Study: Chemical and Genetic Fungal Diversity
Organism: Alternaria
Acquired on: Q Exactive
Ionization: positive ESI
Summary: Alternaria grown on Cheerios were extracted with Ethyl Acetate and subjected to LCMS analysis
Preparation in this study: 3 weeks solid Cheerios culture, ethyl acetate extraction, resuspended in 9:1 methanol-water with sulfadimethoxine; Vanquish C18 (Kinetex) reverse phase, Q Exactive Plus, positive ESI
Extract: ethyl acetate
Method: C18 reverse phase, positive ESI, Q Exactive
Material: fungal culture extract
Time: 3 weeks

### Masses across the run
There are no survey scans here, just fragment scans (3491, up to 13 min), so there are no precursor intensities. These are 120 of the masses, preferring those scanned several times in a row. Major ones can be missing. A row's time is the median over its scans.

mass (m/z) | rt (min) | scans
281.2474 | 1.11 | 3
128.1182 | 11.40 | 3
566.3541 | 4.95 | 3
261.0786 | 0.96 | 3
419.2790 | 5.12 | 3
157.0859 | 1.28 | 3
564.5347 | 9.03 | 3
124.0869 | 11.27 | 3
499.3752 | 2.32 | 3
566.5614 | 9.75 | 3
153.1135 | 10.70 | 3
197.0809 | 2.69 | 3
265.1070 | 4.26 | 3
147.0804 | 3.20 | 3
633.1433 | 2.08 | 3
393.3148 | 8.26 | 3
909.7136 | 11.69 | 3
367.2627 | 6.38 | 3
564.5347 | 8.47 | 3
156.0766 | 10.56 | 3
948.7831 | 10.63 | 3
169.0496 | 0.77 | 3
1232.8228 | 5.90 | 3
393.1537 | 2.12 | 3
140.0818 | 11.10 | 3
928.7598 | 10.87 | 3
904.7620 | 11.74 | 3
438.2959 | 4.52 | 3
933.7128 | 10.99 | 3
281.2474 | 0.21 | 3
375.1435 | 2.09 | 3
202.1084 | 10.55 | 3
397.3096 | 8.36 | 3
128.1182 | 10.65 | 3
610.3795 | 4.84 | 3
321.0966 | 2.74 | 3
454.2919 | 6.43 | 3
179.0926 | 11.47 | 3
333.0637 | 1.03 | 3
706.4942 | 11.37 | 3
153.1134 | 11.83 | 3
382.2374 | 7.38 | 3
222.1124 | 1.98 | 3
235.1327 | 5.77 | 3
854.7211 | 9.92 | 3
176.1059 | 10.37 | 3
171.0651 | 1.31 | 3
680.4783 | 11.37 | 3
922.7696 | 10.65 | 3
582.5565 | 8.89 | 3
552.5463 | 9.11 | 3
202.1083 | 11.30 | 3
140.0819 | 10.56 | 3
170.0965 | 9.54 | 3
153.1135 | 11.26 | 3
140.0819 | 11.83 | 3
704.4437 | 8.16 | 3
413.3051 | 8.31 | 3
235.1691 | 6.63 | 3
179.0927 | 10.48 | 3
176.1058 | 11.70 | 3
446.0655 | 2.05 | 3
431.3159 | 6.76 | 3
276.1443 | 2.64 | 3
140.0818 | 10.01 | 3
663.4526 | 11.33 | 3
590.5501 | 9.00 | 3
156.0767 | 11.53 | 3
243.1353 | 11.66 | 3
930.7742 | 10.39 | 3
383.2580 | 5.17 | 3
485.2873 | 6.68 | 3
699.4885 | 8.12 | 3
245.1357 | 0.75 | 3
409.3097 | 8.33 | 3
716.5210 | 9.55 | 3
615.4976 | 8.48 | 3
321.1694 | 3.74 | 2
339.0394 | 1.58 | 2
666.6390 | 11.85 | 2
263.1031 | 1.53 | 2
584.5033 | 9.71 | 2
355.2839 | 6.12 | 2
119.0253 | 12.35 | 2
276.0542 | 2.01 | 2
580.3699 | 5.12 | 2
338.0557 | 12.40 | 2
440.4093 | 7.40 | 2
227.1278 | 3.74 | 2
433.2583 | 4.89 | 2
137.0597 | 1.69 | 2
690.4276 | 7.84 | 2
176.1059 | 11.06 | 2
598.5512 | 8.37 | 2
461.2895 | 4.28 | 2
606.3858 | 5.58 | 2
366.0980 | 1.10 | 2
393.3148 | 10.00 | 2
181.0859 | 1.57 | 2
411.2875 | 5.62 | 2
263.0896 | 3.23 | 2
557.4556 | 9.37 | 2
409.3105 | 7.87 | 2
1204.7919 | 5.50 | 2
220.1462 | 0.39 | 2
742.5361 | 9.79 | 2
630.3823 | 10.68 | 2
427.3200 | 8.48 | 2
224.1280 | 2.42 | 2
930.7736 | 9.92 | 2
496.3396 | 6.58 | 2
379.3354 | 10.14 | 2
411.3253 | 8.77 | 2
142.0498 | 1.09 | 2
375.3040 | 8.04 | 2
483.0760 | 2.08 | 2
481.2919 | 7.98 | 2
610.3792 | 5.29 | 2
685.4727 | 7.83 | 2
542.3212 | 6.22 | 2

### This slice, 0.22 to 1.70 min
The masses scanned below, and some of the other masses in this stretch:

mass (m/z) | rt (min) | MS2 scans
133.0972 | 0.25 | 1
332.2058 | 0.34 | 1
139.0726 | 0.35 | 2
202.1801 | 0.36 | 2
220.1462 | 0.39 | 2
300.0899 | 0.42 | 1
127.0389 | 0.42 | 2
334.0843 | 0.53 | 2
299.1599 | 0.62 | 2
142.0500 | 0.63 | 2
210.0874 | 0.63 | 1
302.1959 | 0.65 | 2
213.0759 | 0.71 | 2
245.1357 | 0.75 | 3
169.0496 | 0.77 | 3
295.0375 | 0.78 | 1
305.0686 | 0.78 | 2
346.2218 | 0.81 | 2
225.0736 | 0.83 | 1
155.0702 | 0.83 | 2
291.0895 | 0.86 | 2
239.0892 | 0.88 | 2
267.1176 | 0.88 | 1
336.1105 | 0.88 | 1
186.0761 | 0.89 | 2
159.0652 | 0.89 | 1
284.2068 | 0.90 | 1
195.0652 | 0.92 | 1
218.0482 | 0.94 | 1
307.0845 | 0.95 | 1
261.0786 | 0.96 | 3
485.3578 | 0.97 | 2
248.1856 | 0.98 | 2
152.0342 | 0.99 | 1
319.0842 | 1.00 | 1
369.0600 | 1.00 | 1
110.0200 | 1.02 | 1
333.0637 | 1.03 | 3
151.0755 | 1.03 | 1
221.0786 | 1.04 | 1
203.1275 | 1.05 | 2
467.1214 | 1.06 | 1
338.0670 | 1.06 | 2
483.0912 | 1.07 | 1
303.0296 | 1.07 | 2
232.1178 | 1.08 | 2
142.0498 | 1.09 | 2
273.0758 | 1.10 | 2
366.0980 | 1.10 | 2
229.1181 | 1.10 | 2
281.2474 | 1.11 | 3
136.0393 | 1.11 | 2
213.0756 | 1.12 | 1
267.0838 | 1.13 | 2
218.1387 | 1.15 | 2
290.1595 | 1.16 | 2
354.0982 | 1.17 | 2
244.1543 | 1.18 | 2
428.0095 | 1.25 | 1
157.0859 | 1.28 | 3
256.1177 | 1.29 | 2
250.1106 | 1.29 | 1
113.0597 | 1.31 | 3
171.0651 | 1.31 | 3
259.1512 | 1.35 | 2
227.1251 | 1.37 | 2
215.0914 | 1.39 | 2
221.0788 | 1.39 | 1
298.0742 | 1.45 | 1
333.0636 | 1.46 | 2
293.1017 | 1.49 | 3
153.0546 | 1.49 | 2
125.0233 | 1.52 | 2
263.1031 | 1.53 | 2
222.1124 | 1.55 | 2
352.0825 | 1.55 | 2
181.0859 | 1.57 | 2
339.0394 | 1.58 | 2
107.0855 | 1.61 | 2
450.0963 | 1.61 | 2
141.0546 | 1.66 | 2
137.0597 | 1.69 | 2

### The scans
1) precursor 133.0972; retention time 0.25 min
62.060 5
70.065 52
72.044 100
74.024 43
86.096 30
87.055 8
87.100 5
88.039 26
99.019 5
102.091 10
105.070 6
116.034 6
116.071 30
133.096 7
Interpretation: Ion C5H13N2O2+, likely [M+H]+ of C5H12N2O2; structure open.
Peak assignments:
- 133.096 = C5H13N2O2+ precursor
- 116.071 = C5H10NO2+ loss of NH3
- 88.039 = C3H6NO2+ loss of C2H7N
- 87.055 = C3H7N2O+ loss of C2H6O
- 74.024 = C2H4NO2+ loss of C3H9N
- 72.044 = C3H6NO+ loss of C2H7NO
- 70.065 = C4H8N+ loss of CH5NO2
- 62.060 = C2H8NO+ loss of C3H5NO
Ranked candidates for C5H12N2O2 [M+H]+:
- 2,4-diaminopentanoic acid, CC(N)CC(N)C(=O)O, p=7%
- 2-aminoethyl (2S)-2-aminopropanoate, CC(N)C(=O)OCCN, p=5%
- something else, p=88%

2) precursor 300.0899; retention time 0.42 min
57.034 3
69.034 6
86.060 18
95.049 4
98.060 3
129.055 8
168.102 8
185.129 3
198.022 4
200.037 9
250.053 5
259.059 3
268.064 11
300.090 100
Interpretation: Formula only (level 4): C13H17NO5S, [M+H]+.
Peak assignments:
- 300.090 = C13H18NO5S+ precursor
- 268.064 = C12H14NO4S+ loss of CH4O
- 250.053 = C12H12NO3S+
- 200.037 = C8H10NO3S+
- 198.022 = C8H8NO3S+
- 168.102 = C9H14NO2+
- 129.055 = C6H9O3+
- 98.060 = C5H8NO+
- 95.049 = C6H7O+
- 86.060 = C4H8NO+
- 69.034 = C4H5O+
- 57.034 = C3H5O+

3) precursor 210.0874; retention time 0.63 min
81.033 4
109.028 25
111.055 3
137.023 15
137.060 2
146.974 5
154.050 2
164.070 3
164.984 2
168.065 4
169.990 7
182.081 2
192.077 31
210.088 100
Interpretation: Ion formula C9H12N3O3+; adduct and structure open.
Peak assignments:
- 210.088 = C9H12N3O3+ precursor
- 192.077 = C9H10N3O2+ loss of H2O
- 168.065 = C8H10NO3+ loss of CH2N2
- 154.050 = C7H8NO3+ loss of C2H4N2
- 137.060 = C8H9O2+ loss of CH3N3O
- 137.023 = C7H5O3+ loss of C2H7N3
- 111.055 = C5H7N2O+ loss of C4H5NO2
- 109.028 = C6H5O2+
- 81.033 = C5H5O+

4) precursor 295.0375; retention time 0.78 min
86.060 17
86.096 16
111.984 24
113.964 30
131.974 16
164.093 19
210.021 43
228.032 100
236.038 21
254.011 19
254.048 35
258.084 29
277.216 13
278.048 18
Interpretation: Probably not a sample metabolite as such: iron adduct ion, FeC11H15N2O4+.

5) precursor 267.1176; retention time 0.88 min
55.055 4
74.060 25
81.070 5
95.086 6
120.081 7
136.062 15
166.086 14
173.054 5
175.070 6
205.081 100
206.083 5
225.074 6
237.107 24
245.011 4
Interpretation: Ion C8H16N6NaO3+, likely [M+Na]+ of C8H16N6O3; structure open. This scan alone may not settle the call.
Peak assignments:
- 237.107 = C7H14N6NaO2+ loss of CH2O
- 205.081 = C6H10N6NaO+ loss of C2H6O2
- 136.062 = C5H6N5+
- 74.060 = C3H8NO+
- 55.055 = C4H7+
Ranked candidates for C8H16N6O3 [M+Na]+:
- COCN(COC)c1nc(N)nc(NCO)n1, p=34%
- COCNc1nc(NCO)nc(NCOC)n1, p=7%
- COCNc1nc(N)nc(N(CO)COC)n1, p=4%
- something else, p=55%

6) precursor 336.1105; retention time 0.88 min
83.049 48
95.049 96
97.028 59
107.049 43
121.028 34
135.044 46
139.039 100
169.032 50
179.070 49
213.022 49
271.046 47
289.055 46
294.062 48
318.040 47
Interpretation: Probably not a sample metabolite as such: calcium adduct ion, CaC15H22NO5+.

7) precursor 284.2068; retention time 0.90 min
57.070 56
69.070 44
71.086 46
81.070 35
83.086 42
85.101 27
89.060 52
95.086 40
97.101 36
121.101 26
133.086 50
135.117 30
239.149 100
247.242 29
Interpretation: Ion C12H30NO6+, likely [M+NH4]+ of C12H26O6; structure open.
Peak assignments:
- 239.149 = C10H23O6+ loss of C2H7N
- 135.117 = C10H15+
- 133.086 = C6H13O3+
- 121.101 = C9H13+
- 97.101 = C7H13+
- 95.086 = C7H11+
- 89.060 = C4H9O2+
- 85.101 = C6H13+
- 83.086 = C6H11+
- 81.070 = C6H9+
- 71.086 = C5H11+
- 69.070 = C5H9+
- 57.070 = C4H9+
Ranked candidates for C12H26O6 [M+NH4]+:
- 3,6,9,12,15-Pentaoxaheptadecan-1-ol, CCOCCOCCOCCOCCOCCO, p=10%
- something else, p=90%

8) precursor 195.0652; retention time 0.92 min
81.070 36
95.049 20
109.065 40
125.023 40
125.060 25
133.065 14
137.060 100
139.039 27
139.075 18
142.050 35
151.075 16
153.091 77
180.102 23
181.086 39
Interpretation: Ion C10H11O4+, likely [M+H]+ of C10H10O4; structure open.
Peak assignments:
- 151.075 = C9H11O2+ loss of CO2
- 139.075 = C8H11O2+ loss of C2O2
- 139.039 = C7H7O3+ loss of C3H4O
- 137.060 = C8H9O2+ loss of C2H2O2
- 133.065 = C9H9O+ loss of CH2O3
- 125.060 = C7H9O2+ loss of C3H2O2
- 125.023 = C6H5O3+ loss of C4H6O
- 109.065 = C7H9O+ loss of C3H2O3
- 95.049 = C6H7O+
- 81.070 = C6H9+

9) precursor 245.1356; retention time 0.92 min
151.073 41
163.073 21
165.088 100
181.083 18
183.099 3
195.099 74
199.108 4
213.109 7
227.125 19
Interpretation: Ion formula probably C8H17N6O3+.
Peak assignments:
- 227.125 = C8H15N6O2+ loss of H2O
- 213.109 = C7H13N6O2+ loss of CH4O
- 195.099 = C7H11N6O+
- 181.083 = C6H9N6O+
- 165.088 = C6H9N6+
- 163.073 = C6H7N6+

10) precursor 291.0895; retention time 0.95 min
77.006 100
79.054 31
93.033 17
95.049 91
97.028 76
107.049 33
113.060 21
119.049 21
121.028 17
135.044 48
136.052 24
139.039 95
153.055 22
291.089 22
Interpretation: Ion C12H19O6S+, likely [M+H]+ of C12H18O6S; structure open.
Peak assignments:
- 291.089 = C12H19O6S+ precursor
- 153.055 = C8H9O3+
- 139.039 = C7H7O3+
- 136.052 = C8H8O2+•
- 135.044 = C8H7O2+
- 121.028 = C7H5O2+
- 119.049 = C8H7O+
- 113.060 = C6H9O2+
- 107.049 = C7H7O+
- 97.028 = C5H5O2+
- 95.049 = C6H7O+
- 93.033 = C6H5O+
- 79.054 = C6H7+
- 77.006 = C2H5OS+

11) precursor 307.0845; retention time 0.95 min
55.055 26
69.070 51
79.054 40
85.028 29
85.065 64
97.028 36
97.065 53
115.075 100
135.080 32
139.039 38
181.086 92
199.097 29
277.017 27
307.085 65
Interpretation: Low-mass fragments fit 139.039 C7H7O3+, 135.080 C9H11O+, 115.075 C6H11O2+, 97.065 C6H9O+, 97.028 C5H5O2+, 85.065 C5H9O+, 85.028 C4H5O2+, 79.054 C6H7+, 69.070 C5H9+, 55.055 C4H7+.

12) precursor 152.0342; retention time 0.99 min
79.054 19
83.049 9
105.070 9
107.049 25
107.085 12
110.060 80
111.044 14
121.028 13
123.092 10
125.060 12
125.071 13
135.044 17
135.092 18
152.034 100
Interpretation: No annotation.

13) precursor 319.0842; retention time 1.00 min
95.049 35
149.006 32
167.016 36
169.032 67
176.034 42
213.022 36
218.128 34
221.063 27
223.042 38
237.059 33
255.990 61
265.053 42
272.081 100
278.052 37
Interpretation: Neutral losses: 3 H2O to 265.053. Low-mass fragments fit 95.049 C6H7O+.

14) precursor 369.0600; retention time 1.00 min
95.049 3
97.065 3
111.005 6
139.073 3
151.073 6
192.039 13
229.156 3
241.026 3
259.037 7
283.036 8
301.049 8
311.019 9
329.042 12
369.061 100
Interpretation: Low-mass fragments fit 97.065 C6H9O+, 95.049 C6H7O+.

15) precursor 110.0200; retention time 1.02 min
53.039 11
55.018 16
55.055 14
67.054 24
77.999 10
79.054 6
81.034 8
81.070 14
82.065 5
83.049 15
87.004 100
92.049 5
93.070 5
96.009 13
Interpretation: Low-mass fragments fit 55.018 C3H3O+.

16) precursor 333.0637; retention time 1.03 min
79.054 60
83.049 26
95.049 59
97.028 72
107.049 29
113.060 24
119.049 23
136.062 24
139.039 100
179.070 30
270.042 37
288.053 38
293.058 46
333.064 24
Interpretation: Low-mass fragments fit 139.039 C7H7O3+, 113.060 C6H9O2+, 107.049 C7H7O+, 97.028 C5H5O2+, 95.049 C6H7O+, 83.049 C5H7O+, 79.054 C6H7+. Candidate ion formulas, none certain: C16H14ClN2O4+, score 0.10.

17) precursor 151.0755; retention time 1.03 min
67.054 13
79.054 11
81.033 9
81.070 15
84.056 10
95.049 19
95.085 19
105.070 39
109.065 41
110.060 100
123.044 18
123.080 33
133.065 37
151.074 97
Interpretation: Ion formula C9H11O2+; adduct and structure open.
Peak assignments:
- 151.074 = C9H11O2+ precursor
- 133.065 = C9H9O+ loss of H2O
- 123.080 = C8H11O+ loss of CO
- 123.044 = C7H7O2+ loss of C2H4
- 109.065 = C7H9O+ loss of C2H2O
- 105.070 = C8H9+ loss of CH2O2
- 95.085 = C7H11+ loss of C2O2
- 95.049 = C6H7O+ loss of C3H4O
- 81.070 = C6H9+ loss of C3H2O2
- 81.033 = C5H5O+ loss of C4H6O
- 79.054 = C6H7+ loss of C3H4O2
- 67.054 = C5H7+ loss of C4H4O2

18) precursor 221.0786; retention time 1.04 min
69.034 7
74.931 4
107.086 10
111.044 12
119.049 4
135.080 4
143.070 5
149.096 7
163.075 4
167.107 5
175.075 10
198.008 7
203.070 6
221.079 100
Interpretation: Ion formula probably C10H14NaO4+. This ion alone may not settle the call.
Peak assignments:
- 221.079 = C10H14NaO4+ precursor
- 163.075 = C10H11O2+
- 143.070 = C7H11O3+ loss of C3H3NaO
- 135.080 = C9H11O+ loss of CH3NaO3
- 119.049 = C8H7O+
- 111.044 = C6H7O2+
- 107.086 = C8H11+
- 69.034 = C4H5O+

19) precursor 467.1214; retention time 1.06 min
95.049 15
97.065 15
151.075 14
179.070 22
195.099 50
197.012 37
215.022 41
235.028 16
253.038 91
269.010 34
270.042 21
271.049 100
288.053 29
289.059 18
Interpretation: Low-mass fragments fit 97.065 C6H9O+, 95.049 C6H7O+.

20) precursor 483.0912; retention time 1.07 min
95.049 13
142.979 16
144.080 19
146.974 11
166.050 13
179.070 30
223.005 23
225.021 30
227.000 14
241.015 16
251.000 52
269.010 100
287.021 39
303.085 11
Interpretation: Reads as metal adduct ion.

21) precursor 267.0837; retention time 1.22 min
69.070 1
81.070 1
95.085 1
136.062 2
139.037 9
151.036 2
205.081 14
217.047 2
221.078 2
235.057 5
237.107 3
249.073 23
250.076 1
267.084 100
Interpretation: Ion C11H16NaO6+, likely [M+Na]+ of C11H16O6; structure open.
Peak assignments:
- 267.084 = C11H16NaO6+ precursor
- 249.073 = C11H14NaO5+ loss of H2O
- 235.057 = C10H12NaO5+ loss of CH4O
- 221.078 = C10H14NaO4+ loss of CH2O2
- 151.036 = C6H8NaO3+
- 139.037 = C5H8NaO3+
- 95.085 = C7H11+
- 81.070 = C6H9+
- 69.070 = C5H9+

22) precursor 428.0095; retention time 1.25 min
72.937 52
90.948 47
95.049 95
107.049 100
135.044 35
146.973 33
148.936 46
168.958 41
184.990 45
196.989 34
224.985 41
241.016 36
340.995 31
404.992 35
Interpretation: Low-mass fragments fit 107.049 C7H7O+, 95.049 C6H7O+.

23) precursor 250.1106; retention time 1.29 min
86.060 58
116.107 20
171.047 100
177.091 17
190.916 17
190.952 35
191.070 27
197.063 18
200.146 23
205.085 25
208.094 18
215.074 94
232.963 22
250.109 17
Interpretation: Ion formula C10H20NO4S+; adduct and structure open.
Peak assignments:
- 250.109 = C10H20NO4S+ precursor
- 215.074 = C10H15O3S+ loss of H2O + NH3
- 197.063 = C10H13O2S+ loss of 2 H2O + NH3
- 171.047 = C8H11O2S+

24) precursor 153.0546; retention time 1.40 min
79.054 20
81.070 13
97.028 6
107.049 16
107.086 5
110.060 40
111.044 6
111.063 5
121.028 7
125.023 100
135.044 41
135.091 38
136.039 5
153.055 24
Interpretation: Ion formula C8H9O3+; adduct and structure open.
Peak assignments:
- 153.055 = C8H9O3+ precursor
- 135.044 = C8H7O2+ loss of H2O
- 125.023 = C6H5O3+ loss of C2H4
- 121.028 = C7H5O2+ loss of CH4O
- 111.044 = C6H7O2+ loss of C2H2O
- 107.049 = C7H7O+ loss of CH2O2
- 97.028 = C5H5O2+ loss of C3H4O
- 81.070 = C6H9+ loss of C2O3
- 79.054 = C6H7+ loss of C2H2O3

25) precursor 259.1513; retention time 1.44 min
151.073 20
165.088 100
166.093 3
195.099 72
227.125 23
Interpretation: Ion C9H19N6O3+, likely [M+H]+ of C9H18N6O3; structure open.
Peak assignments:
- 227.125 = C8H15N6O2+ loss of CH4O
- 195.099 = C7H11N6O+
- 165.088 = C6H9N6+
Ranked candidates for C9H18N6O3 [M+H]+:
- COCNc1nc(NCOC)nc(NCOC)n1, p=45%
- COCNc1nc(N)nc(N(COC)COC)n1, p=24%
- something else, p=31%

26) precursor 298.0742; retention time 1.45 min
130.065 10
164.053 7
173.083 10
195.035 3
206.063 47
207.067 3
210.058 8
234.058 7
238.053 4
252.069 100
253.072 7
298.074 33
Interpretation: Ion C13H16NO5S+, likely [M+H]+ of C13H15NO5S; structure open.
Peak assignments:
- 298.074 = C13H16NO5S+ precursor
- 252.069 = C12H14NO3S+ loss of CH2O2
- 234.058 = C12H12NO2S+ loss of CH2O2 + H2O
- 210.058 = C10H12NO2S+ loss of C3H4O3
- 206.063 = C11H12NOS+ loss of C2H4O4
- 164.053 = C9H10NS+
- 130.065 = C9H8N+

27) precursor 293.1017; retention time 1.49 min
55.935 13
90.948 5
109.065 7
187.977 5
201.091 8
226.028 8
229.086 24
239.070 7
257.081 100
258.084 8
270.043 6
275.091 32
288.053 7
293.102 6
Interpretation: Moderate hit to Altenuene, CC12CC(O)C(O)C=C1c1cc(OC)cc(O)c1C(=O)O2; C15H16O6 as [M+H]+. The formula is firmer than the structure.
Peak assignments:
- 293.102 = C15H17O6+ precursor
- 275.091 = C15H15O5+ loss of H2O
- 257.081 = C15H13O4+ loss of 2 H2O
- 239.070 = C15H11O3+ loss of 3 H2O
- 229.086 = C14H13O3+ loss of CH2O2 + H2O
- 201.091 = C13H13O2+ loss of C2H4O4

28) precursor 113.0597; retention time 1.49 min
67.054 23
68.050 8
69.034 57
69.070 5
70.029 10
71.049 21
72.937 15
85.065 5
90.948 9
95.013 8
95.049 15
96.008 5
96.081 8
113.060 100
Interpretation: Ion formula C6H9O2+; adduct and structure open.
Peak assignments:
- 113.060 = C6H9O2+ precursor
- 95.049 = C6H7O+ loss of H2O
- 85.065 = C5H9O+ loss of CO
- 71.049 = C4H7O+ loss of C2H2O
- 69.070 = C5H9+ loss of CO2
- 69.034 = C4H5O+ loss of C2H4O
- 67.054 = C5H7+ loss of CH2O2
Ranked candidates for C6H10O3 [M+H-H2O]+:
- (Hydroxyethyl)methacrylate, C=C(C)C(=O)OCCO, p=14%
- something else, p=86%

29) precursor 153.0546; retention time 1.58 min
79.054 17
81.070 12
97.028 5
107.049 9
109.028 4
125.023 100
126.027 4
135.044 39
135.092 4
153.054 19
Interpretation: Ion formula C8H9O3+; adduct and structure open.
Peak assignments:
- 153.054 = C8H9O3+ precursor
- 135.044 = C8H7O2+ loss of H2O
- 125.023 = C6H5O3+ loss of C2H4
- 107.049 = C7H7O+ loss of CH2O2
- 97.028 = C5H5O2+ loss of C3H4O
- 81.070 = C6H9+ loss of C2O3
- 79.054 = C6H7+ loss of C2H2O3

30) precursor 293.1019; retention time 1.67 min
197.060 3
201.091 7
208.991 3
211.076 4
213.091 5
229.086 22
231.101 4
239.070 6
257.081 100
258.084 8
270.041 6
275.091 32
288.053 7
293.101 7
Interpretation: Tentative: Altenuene (C15H16O6, [M+H]+), COc1cc(O)c2c(c1)C1=CC(O)C(O)CC1(C)OC2=O, or a close isomer.
Peak assignments:
- 293.101 = C15H17O6+ precursor
- 275.091 = C15H15O5+ loss of H2O
- 257.081 = C15H13O4+ loss of 2 H2O
- 239.070 = C15H11O3+ loss of 3 H2O
- 231.101 = C14H15O3+ loss of CH2O3
- 229.086 = C14H13O3+ loss of CH2O2 + H2O
- 213.091 = C14H13O2+ loss of CH4O4
- 211.076 = C14H11O2+
- 201.091 = C13H13O2+ loss of C2H4O4
- 197.060 = C13H9O2+

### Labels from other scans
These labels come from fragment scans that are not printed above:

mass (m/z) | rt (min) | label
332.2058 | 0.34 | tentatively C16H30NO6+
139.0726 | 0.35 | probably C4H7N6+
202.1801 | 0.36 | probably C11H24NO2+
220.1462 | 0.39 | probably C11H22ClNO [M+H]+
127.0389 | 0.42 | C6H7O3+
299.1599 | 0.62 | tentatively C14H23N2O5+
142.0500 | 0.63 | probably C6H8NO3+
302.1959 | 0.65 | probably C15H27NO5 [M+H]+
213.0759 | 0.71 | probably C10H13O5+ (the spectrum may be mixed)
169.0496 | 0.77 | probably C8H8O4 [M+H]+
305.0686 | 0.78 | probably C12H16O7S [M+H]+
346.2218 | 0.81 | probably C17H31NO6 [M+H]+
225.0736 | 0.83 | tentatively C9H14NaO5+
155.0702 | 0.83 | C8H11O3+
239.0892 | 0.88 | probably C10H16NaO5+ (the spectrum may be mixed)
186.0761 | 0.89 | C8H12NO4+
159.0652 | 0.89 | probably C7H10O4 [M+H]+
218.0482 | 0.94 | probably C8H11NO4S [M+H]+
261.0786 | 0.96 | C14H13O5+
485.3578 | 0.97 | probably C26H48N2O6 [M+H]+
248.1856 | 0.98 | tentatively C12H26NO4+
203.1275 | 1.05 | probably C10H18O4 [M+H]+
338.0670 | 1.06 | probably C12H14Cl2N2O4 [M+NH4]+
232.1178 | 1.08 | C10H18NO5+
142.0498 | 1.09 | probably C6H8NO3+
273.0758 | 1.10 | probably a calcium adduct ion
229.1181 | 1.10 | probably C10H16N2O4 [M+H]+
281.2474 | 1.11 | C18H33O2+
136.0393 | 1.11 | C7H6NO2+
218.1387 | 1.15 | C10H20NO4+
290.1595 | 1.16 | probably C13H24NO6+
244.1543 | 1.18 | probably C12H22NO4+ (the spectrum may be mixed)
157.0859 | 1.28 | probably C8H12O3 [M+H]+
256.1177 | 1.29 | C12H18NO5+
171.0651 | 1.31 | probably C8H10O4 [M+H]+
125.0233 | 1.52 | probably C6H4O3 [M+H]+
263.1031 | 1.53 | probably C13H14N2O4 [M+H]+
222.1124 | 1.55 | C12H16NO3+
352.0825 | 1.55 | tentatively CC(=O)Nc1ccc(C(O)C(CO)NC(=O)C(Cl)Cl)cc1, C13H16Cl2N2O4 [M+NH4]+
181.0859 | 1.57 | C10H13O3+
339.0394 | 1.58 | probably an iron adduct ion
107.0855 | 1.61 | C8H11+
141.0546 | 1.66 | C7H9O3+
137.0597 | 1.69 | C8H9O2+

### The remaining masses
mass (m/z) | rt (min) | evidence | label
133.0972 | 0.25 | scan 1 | probably C5H12N2O2 [M+H]+
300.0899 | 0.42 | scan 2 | probably C13H17NO5S [M+H]+
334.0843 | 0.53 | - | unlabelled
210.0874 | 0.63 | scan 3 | C9H12N3O3+
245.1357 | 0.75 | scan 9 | tentatively C8H17N6O3+
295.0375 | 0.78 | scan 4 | probably an iron adduct ion
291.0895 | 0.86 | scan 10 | probably C12H18O6S [M+H]+
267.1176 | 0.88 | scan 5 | probably C8H16N6O3 [M+Na]+
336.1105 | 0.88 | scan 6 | probably a calcium adduct ion
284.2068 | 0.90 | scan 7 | probably C12H26O6 [M+NH4]+
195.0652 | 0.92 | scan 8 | probably C10H10O4 [M+H]+
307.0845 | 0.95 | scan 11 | unlabelled
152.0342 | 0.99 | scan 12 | unlabelled
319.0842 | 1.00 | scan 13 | unlabelled
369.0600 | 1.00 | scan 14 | unlabelled
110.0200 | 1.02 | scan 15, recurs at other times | unlabelled (perhaps background, or a peak's tail)
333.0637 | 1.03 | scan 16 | unlabelled
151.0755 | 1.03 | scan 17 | C9H11O2+
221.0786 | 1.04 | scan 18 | tentatively C10H14NaO4+
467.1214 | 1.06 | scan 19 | unlabelled
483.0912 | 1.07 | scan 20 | probably a metal adduct ion
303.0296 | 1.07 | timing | probably [M+H-H2O]+ of the molecule that gives 338.0670 (C12H14Cl2N2O4)
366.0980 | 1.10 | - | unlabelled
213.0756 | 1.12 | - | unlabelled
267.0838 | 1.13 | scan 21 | probably C11H16O6 [M+Na]+
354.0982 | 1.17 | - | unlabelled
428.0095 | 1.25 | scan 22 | unlabelled
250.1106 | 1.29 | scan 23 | C10H20NO4S+
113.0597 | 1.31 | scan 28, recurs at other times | C6H9O2+ (perhaps background, or a peak's tail)
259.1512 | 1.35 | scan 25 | probably C9H18N6O3 [M+H]+
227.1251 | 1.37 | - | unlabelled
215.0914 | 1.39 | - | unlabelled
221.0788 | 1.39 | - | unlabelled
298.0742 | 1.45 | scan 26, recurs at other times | probably C13H15NO5S [M+H]+ (perhaps background, or a peak's tail)
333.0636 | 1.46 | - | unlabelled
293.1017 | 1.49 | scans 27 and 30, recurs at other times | tentatively Altenuene or an isomer, C15H16O6 [M+H]+ (perhaps background, or a peak's tail)
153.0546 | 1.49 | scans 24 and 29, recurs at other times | C8H9O3+ (perhaps background, or a peak's tail)
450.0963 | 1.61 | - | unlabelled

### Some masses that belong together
- At 1.06 min, 2 masses probably come from one molecule, C12H14Cl2N2O4: 338.0670 [M+NH4]+ and 303.0296 [M+H-H2O]+.